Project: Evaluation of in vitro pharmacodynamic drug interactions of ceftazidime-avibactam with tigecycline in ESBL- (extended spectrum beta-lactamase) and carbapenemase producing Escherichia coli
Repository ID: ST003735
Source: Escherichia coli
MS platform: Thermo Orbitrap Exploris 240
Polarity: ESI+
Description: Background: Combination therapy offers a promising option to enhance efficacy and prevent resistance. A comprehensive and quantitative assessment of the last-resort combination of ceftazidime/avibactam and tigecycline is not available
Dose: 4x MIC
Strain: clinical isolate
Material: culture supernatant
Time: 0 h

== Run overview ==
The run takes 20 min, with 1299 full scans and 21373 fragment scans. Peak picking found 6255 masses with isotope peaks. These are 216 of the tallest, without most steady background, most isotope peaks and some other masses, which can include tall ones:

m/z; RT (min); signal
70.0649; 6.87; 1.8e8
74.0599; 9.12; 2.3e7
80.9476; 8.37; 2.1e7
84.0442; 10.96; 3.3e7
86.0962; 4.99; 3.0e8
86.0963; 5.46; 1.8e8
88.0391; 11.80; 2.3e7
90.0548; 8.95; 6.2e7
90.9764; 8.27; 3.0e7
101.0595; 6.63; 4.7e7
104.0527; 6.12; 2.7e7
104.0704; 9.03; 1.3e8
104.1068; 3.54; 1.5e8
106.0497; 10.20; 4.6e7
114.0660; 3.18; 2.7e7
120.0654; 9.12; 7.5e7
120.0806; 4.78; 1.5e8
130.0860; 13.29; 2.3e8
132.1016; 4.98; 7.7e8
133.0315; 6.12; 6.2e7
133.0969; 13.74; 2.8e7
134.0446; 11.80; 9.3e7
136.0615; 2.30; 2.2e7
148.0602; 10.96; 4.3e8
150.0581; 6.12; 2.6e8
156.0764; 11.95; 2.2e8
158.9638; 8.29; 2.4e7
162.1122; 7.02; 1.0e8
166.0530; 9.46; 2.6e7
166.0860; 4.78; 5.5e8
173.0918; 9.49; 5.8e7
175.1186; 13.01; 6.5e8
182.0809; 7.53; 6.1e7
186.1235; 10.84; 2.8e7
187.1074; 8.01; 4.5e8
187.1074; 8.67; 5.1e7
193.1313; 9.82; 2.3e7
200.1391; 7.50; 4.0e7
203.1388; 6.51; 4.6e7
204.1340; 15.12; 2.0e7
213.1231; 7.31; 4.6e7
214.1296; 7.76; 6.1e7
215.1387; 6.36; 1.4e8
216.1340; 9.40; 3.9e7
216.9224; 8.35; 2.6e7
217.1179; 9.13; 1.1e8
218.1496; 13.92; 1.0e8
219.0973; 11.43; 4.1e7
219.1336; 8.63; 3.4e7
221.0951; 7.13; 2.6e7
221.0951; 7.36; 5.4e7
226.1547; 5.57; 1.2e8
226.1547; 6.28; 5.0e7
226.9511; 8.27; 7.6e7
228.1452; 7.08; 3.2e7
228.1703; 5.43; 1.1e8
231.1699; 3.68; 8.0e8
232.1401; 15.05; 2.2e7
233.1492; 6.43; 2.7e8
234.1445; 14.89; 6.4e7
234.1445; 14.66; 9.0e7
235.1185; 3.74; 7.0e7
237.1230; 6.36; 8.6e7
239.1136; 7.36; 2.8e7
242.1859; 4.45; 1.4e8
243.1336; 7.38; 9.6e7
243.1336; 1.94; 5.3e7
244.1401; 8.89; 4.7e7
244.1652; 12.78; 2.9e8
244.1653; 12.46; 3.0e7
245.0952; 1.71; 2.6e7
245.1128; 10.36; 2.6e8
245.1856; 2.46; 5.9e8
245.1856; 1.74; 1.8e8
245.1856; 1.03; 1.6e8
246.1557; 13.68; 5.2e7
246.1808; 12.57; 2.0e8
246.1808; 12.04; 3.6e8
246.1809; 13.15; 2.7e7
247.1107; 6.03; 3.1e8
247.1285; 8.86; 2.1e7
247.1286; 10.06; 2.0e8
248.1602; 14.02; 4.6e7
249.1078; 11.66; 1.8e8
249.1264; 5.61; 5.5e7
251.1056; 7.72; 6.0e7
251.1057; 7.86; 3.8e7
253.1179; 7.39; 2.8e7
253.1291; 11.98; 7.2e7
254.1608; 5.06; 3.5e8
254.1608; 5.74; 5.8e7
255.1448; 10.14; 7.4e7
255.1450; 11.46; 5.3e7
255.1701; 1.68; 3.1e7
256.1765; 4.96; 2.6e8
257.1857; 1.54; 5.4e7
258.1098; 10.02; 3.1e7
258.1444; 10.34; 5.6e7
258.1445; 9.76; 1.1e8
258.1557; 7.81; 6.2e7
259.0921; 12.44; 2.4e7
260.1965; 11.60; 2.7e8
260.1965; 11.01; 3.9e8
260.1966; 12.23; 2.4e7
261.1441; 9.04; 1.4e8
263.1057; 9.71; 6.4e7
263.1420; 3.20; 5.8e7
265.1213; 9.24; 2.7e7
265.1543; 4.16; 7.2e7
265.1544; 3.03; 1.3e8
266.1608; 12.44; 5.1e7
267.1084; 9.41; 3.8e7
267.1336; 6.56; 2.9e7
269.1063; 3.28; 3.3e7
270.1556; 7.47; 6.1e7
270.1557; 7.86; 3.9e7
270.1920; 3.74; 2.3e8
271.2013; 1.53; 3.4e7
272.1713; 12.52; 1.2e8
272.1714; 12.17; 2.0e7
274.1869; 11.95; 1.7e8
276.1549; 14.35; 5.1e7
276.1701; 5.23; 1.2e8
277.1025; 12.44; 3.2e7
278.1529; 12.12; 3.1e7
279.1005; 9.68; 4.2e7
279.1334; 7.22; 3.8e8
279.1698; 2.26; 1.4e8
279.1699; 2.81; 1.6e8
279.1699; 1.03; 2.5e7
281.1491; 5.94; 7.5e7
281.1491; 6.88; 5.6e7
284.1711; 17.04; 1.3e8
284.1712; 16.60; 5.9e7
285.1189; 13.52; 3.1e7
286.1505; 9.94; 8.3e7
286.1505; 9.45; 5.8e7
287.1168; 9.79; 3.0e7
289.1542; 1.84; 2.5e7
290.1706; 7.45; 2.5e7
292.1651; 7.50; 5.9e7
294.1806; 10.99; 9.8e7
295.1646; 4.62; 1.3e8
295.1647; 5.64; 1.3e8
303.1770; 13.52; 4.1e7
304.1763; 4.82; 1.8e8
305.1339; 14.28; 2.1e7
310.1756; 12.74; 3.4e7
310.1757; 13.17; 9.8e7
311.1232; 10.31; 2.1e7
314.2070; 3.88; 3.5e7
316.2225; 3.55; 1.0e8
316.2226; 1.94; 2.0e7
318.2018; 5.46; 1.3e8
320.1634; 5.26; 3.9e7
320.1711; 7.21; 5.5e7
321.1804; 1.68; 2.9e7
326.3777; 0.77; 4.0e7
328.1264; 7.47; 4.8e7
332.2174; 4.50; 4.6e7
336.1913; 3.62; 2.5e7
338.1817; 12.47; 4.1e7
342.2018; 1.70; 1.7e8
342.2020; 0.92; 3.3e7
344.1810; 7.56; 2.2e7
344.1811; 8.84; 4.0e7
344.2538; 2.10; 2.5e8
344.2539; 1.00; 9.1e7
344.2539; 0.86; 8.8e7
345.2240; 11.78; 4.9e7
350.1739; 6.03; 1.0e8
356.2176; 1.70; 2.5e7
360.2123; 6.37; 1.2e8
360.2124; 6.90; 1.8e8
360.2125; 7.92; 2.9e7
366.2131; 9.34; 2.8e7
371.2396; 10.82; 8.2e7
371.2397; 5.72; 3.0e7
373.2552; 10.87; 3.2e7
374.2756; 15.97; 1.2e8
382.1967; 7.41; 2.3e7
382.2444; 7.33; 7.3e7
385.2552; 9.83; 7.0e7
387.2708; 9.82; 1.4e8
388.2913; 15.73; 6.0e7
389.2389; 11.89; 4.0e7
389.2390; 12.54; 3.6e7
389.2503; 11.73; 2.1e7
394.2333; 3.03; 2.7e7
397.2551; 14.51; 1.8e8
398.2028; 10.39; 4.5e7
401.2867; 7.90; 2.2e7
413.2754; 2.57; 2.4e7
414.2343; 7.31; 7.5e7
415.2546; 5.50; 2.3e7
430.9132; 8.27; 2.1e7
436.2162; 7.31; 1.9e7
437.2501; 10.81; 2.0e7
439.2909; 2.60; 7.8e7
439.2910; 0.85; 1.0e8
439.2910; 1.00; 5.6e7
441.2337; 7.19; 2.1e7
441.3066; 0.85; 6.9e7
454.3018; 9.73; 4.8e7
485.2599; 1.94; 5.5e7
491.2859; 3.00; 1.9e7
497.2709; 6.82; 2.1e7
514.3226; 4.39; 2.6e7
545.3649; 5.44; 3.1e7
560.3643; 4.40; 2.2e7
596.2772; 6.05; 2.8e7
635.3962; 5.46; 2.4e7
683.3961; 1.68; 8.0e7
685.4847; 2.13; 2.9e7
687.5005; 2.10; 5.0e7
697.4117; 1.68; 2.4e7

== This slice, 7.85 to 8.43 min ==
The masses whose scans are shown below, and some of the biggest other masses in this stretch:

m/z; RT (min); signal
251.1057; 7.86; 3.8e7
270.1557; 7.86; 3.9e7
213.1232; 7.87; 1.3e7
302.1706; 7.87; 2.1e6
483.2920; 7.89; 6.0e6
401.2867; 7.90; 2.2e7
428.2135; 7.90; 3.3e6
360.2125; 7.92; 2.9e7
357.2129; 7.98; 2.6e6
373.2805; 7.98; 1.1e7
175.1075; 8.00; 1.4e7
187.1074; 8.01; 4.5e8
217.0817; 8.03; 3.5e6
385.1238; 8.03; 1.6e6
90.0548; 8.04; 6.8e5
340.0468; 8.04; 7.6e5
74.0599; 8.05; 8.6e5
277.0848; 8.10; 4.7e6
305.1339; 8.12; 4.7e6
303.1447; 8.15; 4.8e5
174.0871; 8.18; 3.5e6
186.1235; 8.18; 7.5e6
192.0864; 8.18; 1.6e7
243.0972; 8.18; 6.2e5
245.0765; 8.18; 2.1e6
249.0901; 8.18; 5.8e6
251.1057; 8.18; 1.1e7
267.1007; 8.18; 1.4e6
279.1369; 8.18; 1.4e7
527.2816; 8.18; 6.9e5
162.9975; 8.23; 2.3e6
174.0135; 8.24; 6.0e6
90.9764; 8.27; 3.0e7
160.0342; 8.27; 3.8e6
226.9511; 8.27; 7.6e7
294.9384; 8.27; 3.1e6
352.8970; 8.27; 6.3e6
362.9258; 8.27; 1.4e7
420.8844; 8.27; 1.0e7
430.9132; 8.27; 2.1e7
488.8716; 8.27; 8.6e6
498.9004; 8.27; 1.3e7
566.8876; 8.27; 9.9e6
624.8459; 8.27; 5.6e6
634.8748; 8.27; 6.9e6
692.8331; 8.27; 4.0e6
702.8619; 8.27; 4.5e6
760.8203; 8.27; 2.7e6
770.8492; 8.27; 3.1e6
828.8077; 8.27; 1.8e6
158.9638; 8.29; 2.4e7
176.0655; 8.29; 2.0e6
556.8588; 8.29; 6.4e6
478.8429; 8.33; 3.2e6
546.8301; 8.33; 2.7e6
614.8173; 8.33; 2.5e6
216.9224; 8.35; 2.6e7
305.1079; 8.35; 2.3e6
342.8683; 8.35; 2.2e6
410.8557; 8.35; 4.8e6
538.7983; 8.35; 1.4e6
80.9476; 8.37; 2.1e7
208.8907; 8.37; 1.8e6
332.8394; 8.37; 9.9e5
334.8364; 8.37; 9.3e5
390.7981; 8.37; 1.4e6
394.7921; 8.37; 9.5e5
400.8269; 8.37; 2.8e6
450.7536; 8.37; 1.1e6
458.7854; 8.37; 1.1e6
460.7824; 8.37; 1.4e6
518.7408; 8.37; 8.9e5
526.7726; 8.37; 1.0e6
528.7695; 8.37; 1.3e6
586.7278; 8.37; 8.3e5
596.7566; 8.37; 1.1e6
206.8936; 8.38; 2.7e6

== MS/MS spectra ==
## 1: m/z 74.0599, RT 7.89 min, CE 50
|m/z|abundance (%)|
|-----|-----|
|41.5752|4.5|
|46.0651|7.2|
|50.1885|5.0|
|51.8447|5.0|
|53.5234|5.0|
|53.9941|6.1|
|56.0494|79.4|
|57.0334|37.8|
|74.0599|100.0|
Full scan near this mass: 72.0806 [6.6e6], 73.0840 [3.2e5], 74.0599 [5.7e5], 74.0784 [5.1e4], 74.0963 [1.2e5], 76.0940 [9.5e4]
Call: Likely formula C3H7NO ([M+H]+, ion C3H8NO+).
Peak assignments: 74.0599: precursor; 57.0334: C3H5O+ (NH3 lost); 56.0494: C3H6N+ (H2O lost); 46.0651: C2H8N+ (CO lost)
Possible structures for C3H7NO [M+H]+ (probability): Aminoacetone, CC(=O)CN (17%); Propanamide, CCC(N)=O (8%); 3-Aminopropanal, NCCC=O (4%); not listed (71%)

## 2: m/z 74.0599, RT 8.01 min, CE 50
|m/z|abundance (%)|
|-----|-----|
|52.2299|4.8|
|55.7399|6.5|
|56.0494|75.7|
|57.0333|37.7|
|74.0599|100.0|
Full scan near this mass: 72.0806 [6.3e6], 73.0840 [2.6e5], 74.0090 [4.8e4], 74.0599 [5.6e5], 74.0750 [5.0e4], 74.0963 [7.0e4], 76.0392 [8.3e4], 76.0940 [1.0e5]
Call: Ion formula C3H8NO+; adduct and structure open. May be an in-source fragment.
Peak assignments: 74.0599: precursor; 57.0333: C3H5O+ (NH3 lost); 56.0494: C3H6N+ (H2O lost)

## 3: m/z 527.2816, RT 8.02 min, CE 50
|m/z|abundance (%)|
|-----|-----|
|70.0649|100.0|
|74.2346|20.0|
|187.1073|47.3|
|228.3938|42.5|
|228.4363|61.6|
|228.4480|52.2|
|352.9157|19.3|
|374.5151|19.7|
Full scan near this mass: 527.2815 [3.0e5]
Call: Tentative composition C23H39N6O8+. A better scan would help confirm this. Some main peaks are unassigned, so the spectrum may be mixed.

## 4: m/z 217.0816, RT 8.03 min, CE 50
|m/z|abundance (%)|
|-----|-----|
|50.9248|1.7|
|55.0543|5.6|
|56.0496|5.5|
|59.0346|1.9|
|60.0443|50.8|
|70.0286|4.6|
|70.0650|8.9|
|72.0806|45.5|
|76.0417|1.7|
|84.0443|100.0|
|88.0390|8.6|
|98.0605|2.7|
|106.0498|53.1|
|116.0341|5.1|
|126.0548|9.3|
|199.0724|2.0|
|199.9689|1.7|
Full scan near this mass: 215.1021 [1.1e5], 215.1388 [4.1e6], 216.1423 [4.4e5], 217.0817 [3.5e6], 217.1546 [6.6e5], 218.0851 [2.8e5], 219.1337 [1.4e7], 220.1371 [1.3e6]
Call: [M+H]+ of C8H12N2O5; a weak lead is O=C1CCC(C(=O)NC(CO)C(=O)O)N1 or something close to it. Likely class: Carboxylic acids and derivatives.
Peak assignments: 126.0548: C6H8NO2+ (C2H5NO3 lost); 116.0341: C4H6NO3+; 106.0498: C3H8NO3+; 88.0390: C3H6NO2+; 84.0443: C4H6NO+; 72.0806: C4H10N+; 70.0650: C4H8N+; 70.0286: C3H4NO+; 60.0443: C2H6NO+; 56.0496: C3H6N+; 55.0543: C4H7+
Possible structures (probability): O=C1CCC(C(=O)NC(CO)C(=O)O)N1 as [M+H]+ (35%); H-glu-ser-oh, NC(CCC(=O)O)C(=O)NC(CO)C(=O)O as [M+H-H2O]+ (9%); not listed (56%)

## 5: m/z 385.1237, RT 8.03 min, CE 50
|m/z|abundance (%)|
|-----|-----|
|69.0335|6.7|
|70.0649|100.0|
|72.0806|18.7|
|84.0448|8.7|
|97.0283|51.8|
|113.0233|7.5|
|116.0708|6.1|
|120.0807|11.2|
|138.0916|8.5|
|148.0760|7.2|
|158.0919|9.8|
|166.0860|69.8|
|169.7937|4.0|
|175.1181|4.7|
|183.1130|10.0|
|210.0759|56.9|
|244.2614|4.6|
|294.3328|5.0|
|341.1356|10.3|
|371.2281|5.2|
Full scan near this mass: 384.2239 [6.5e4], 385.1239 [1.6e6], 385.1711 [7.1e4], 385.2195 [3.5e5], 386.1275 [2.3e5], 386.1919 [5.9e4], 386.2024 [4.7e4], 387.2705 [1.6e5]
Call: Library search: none. Tentative formulas, best first: C16H21N2O9+, score 0.82. Top candidate: [M+H]+ of C16H20N2O9. If C16H21N2O9+: fragment formulas: 210.0759 C10H12NO4+, 183.1130 C9H15N2O2+, 166.0860 C9H12NO2+, 148.0760 C9H10NO+, 138.0916 C8H12NO+, 120.0807 C8H10N+, 116.0708 C5H10NO2+, 113.0233 C5H5O3+, 97.0283 C5H5O2+, 84.0448 C4H6NO+, 72.0806 C4H10N+, 70.0649 C4H8N+, 69.0335 C4H5O+.

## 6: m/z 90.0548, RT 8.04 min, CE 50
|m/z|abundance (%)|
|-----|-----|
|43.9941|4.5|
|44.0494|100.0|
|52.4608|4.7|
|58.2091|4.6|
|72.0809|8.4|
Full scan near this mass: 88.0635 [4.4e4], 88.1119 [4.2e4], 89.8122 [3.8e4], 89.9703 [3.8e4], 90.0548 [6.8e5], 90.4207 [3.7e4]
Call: Likely formula C3H7NO2 ([M+H]+, ion C3H8NO2+).
Peak assignments: 44.0494: C2H6N+ (CH2O2 lost)
Possible structures for C3H7NO2 [M+H]+ (probability): Alanine, CC(N)C(=O)O (34%); Sarcosine, CNCC(=O)O (3%); beta-Alanine, NCCC(=O)O (3%); not listed (60%)

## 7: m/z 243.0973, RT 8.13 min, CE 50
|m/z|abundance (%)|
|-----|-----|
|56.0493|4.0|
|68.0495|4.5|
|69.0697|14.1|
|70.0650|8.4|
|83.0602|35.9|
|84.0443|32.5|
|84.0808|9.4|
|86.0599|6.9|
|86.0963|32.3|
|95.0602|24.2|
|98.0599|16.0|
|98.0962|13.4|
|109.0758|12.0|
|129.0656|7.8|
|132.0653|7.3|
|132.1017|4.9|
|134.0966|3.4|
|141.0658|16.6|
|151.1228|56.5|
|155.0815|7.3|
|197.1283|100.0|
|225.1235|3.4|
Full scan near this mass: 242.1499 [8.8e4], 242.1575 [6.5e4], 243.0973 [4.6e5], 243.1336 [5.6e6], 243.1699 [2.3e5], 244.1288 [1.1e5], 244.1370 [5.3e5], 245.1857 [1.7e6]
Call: Tentative composition C10H15N2O5+. The spectrum may be mixed.
Peak assignments: 155.0815: C7H11N2O2+ (C3H4O3 lost); 141.0658: C6H9N2O2+; 132.0653: C5H10NO3+; 129.0656: C5H9N2O2+; 109.0758: C6H9N2+; 98.0962: C6H12N+; 98.0599: C5H8NO+; 95.0602: C5H7N2+; 86.0963: C5H12N+; 86.0599: C4H8NO+; 84.0808: C5H10N+; 84.0443: C4H6NO+; 83.0602: C4H7N2+; 70.0650: C4H8N+; 69.0697: C5H9+; 68.0495: C4H6N+; 56.0493: C3H6N+

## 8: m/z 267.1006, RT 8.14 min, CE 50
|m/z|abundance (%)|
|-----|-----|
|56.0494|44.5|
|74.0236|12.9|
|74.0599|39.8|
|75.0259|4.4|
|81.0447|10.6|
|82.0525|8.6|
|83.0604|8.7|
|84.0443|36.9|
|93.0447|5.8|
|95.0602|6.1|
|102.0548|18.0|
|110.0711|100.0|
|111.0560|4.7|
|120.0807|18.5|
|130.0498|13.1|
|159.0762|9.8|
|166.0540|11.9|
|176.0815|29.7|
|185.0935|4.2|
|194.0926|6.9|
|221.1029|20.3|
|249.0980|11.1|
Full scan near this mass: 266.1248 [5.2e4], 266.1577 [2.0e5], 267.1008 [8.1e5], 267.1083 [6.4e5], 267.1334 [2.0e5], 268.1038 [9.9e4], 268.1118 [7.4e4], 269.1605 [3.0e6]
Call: Likely formula C9H18N2O5S ([M+H]+, ion C9H19N2O5S+). Likely class: Carboxylic acids and derivatives. The spectrum may be mixed.
Peak assignments: 166.0540: C5H12NO3S+; 159.0762: C6H11N2O3+; 130.0498: C5H8NO3+; 120.0807: C8H10N+; 111.0560: C5H7N2O+; 102.0548: C4H8NO2+; 95.0602: C5H7N2+; 93.0447: C5H5N2+; 84.0443: C4H6NO+; 83.0604: C4H7N2+; 81.0447: C4H5N2+; 74.0599: C3H8NO+; 74.0236: C2H4NO2+; 56.0494: C3H6N+

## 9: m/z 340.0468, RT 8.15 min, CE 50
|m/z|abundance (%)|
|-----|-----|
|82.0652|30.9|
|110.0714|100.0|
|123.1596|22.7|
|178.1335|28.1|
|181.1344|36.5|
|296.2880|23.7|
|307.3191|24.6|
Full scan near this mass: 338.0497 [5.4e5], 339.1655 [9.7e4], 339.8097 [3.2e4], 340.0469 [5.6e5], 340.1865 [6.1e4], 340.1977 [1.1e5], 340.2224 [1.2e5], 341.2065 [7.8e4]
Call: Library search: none. No formula scored well. Low-mass fragments fit 110.0714 C5H8N3+, 82.0652 C5H8N+. Commonly read as 110.0714 (histidine immonium), though other structures fit.

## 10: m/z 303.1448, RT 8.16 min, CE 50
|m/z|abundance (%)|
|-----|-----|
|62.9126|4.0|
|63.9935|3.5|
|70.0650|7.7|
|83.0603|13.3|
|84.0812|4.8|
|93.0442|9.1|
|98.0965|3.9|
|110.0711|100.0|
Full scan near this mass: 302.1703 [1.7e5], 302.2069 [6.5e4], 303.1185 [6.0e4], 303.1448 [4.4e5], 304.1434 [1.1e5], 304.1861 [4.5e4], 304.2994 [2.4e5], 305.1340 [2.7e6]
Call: [M+H]+ of C15H18N4O3; a weak lead is Histidinyl-Phenylalanine, NC(Cc1cnc[nH]1)C(=O)NC(Cc1ccccc1)C(=O)O or something close to it. Likely class: Carboxylic acids and derivatives.
Peak assignments: 110.0711: C5H8N3+; 93.0442: C5H5N2+; 84.0812: C5H10N+; 83.0603: C4H7N2+; 70.0650: C4H8N+
Possible structures for C15H18N4O3 [M+H]+ (probability): Histidinyl-Phenylalanine, NC(Cc1cnc[nH]1)C(=O)NC(Cc1ccccc1)C(=O)O (34%); Phe-his, NC(Cc1ccccc1)C(=O)NC(Cc1cnc[nH]1)C(=O)O (5%); not listed (61%)

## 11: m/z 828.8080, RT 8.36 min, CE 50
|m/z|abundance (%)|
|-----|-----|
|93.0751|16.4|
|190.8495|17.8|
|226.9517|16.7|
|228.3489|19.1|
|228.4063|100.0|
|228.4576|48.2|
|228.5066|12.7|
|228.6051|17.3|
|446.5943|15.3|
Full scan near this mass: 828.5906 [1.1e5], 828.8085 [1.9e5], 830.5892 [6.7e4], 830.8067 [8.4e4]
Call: Reads as salt cluster ion (C11H11O22ClNa13+). A better scan would help confirm this.

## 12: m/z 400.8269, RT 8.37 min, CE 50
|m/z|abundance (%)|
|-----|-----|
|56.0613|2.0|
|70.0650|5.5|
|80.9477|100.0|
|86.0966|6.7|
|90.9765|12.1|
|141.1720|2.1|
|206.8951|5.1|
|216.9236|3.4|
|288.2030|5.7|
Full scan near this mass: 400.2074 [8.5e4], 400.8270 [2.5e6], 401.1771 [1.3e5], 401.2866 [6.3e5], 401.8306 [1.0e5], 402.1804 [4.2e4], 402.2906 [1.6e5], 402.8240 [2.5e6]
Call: Likely inorganic or metal-containing ion.

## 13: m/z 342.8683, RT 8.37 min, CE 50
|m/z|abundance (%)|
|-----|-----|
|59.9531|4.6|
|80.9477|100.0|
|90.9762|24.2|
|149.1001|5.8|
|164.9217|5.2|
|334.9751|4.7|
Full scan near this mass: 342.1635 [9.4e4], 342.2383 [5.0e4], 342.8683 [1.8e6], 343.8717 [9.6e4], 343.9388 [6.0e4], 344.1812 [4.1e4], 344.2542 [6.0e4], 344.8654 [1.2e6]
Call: Likely inorganic or metal-containing ion.

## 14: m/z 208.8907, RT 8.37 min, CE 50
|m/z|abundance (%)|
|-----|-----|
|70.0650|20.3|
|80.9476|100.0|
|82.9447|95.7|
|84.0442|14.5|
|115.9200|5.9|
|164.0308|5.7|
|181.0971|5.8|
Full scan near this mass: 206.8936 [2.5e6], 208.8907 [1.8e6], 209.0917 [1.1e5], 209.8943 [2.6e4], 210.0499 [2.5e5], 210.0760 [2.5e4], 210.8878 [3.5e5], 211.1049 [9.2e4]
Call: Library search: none. No formula scored well.

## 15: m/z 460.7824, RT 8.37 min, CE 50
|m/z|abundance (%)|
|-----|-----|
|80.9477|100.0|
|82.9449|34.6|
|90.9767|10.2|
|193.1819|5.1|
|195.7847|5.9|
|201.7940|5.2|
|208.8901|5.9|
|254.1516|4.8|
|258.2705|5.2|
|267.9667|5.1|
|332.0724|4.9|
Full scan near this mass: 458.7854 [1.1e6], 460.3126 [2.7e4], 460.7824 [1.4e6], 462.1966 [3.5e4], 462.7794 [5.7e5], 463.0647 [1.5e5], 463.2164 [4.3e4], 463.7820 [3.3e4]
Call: Likely inorganic or metal-containing ion. A better scan would help confirm this.

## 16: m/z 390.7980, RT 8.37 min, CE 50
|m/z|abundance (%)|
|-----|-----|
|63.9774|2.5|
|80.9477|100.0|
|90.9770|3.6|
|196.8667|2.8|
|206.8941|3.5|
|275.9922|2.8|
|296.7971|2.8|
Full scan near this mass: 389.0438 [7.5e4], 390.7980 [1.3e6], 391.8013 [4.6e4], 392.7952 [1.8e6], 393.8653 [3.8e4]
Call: Likely inorganic or metal-containing ion.

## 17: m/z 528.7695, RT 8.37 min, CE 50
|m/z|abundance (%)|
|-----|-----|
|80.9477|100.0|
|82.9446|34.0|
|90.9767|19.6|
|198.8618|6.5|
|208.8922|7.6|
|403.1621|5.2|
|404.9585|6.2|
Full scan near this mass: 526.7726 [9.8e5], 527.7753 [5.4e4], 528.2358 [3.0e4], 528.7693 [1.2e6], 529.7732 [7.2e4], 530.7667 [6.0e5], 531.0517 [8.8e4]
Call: Likely inorganic or metal-containing ion.

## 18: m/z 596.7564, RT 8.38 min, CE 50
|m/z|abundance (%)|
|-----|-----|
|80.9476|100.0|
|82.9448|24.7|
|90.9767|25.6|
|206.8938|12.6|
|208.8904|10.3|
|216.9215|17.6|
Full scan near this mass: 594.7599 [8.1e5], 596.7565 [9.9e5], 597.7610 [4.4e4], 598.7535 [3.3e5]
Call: Likely inorganic or metal-containing ion.

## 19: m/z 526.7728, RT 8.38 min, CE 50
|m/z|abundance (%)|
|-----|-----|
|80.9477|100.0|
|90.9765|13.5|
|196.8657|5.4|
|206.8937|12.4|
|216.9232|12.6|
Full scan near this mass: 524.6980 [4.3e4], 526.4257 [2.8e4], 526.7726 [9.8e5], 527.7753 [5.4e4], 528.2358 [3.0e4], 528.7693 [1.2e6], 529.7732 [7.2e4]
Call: Likely inorganic or metal-containing ion.

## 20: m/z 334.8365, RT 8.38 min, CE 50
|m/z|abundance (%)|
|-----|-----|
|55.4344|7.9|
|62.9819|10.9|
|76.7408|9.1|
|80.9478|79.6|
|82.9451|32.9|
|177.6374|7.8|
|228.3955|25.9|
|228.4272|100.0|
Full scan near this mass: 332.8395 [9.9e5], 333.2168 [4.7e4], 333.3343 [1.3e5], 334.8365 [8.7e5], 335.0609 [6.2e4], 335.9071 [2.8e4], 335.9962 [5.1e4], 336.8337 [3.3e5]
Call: Likely inorganic or metal-containing ion. A better scan would help confirm this.

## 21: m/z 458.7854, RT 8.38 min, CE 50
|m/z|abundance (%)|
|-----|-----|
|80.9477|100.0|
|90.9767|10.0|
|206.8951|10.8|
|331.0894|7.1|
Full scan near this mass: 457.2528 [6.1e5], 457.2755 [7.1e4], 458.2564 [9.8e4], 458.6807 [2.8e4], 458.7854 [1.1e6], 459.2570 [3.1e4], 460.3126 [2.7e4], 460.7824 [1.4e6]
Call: Likely inorganic or metal-containing ion.

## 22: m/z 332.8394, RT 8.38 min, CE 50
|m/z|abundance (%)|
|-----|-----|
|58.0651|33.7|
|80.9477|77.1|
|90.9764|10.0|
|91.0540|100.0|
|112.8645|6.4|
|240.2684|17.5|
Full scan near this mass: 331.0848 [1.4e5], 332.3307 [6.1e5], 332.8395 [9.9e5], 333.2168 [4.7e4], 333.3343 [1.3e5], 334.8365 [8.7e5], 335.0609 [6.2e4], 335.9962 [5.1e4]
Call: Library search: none. No formula scored well. Low-mass fragments fit 91.0540 C7H7+, 58.0651 C3H8N+. Commonly read as 91.0540 (benzyl or tropylium), though other structures fit.

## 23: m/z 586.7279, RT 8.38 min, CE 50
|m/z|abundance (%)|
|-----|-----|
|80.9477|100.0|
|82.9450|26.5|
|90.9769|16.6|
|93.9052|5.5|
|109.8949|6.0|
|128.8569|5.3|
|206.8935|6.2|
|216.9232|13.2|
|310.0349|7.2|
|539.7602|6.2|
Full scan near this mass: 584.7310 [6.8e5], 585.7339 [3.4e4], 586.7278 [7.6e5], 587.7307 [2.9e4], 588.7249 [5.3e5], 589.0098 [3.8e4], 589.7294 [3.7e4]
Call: Likely inorganic or metal-containing ion.

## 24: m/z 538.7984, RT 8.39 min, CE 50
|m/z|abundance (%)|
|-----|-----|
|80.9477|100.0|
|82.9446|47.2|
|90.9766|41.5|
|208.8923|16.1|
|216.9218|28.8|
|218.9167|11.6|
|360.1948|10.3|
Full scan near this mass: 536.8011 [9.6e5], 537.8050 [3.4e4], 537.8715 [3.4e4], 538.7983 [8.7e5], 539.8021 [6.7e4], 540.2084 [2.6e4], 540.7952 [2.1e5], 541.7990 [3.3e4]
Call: Likely inorganic or metal-containing ion.

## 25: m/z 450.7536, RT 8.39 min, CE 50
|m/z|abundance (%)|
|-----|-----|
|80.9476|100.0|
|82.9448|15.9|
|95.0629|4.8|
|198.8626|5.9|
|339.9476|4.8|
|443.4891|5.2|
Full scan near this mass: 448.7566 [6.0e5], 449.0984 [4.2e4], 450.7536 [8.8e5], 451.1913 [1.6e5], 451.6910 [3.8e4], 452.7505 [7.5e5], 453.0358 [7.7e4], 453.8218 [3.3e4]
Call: Likely inorganic or metal-containing ion.

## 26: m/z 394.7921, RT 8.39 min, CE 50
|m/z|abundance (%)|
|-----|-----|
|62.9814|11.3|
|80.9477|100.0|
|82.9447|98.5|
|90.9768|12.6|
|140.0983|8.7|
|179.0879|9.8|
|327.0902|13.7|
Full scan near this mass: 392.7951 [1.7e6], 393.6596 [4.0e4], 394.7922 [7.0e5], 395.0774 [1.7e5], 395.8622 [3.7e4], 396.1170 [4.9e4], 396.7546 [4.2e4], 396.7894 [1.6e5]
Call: Likely inorganic or metal-containing ion.

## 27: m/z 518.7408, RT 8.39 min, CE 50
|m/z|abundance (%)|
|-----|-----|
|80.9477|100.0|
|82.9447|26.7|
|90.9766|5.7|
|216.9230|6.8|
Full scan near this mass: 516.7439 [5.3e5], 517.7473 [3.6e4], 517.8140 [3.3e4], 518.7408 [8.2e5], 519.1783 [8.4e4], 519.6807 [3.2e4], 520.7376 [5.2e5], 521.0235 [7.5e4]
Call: Likely inorganic or metal-containing ion.

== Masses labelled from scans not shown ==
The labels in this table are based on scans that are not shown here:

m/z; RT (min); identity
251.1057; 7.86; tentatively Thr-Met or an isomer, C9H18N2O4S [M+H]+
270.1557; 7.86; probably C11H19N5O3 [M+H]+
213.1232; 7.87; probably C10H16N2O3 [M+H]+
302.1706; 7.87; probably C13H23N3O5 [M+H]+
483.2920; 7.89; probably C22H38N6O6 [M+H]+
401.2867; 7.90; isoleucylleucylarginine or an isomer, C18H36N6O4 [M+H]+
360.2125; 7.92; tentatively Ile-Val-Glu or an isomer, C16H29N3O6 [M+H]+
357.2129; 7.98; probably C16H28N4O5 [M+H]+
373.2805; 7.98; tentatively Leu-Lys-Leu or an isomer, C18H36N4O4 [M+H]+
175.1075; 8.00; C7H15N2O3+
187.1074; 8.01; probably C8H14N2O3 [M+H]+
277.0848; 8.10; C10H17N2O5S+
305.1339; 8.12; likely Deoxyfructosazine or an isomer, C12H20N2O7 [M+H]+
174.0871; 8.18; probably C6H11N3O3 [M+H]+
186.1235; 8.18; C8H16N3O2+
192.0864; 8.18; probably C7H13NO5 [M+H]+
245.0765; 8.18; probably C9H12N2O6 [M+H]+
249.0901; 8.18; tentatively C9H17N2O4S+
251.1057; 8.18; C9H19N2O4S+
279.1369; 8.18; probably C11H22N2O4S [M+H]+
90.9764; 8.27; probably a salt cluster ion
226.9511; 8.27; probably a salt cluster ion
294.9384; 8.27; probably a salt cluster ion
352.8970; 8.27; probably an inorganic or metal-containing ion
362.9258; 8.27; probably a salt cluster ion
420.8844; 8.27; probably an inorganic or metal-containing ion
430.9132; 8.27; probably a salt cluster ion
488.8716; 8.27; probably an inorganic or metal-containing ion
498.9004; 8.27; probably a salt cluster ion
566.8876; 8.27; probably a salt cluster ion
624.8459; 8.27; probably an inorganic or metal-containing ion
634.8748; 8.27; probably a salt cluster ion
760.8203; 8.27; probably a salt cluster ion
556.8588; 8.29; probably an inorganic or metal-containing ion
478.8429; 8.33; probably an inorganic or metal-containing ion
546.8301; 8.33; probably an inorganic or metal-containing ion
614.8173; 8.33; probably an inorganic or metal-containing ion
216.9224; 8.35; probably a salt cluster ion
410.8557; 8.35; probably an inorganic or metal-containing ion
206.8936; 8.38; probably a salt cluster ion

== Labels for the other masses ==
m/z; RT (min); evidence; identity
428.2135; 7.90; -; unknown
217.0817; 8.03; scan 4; tentatively O=C1CCC(C(=O)NC(CO)C(=O)O)N1 or an isomer, C8H12N2O5 [M+H]+
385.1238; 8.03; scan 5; unknown
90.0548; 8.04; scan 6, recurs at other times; probably C3H7NO2 [M+H]+ (perhaps background, or a peak's tail)
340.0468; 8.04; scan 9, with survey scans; probably an isotope peak of 338.0498
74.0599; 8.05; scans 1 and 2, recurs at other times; probably C3H7NO [M+H]+ (perhaps background, or a peak's tail)
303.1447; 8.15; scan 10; tentatively Histidinyl-Phenylalanine or an isomer, C15H18N4O3 [M+H]+
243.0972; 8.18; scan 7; tentatively C10H15N2O5+ (the spectrum may be mixed)
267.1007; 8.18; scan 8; probably C9H18N2O5S [M+H]+ (the spectrum may be mixed)
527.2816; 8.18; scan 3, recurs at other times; tentatively C23H39N6O8+ (the spectrum may be mixed) (perhaps background, or a peak's tail)
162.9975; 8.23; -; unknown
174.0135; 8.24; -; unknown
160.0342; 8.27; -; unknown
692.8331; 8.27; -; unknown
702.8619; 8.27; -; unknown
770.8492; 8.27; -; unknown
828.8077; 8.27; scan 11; probably a salt cluster ion
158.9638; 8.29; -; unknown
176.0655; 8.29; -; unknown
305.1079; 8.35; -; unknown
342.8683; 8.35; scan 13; probably an inorganic or metal-containing ion
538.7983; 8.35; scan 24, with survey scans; probably an isotope peak of 536.8013
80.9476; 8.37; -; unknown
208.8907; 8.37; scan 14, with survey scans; probably an isotope peak of 206.8936
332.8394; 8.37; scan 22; unknown
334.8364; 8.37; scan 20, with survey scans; probably an isotope peak of 332.8394
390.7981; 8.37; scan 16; probably an inorganic or metal-containing ion
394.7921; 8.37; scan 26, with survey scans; probably an isotope peak of 392.7952
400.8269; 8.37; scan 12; probably an inorganic or metal-containing ion
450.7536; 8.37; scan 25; probably an inorganic or metal-containing ion
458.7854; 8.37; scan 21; probably an inorganic or metal-containing ion
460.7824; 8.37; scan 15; probably an inorganic or metal-containing ion
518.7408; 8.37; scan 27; probably an inorganic or metal-containing ion
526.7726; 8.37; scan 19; probably an inorganic or metal-containing ion
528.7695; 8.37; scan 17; probably an inorganic or metal-containing ion
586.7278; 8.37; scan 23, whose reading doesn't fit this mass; unknown
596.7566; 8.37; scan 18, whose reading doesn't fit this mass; unknown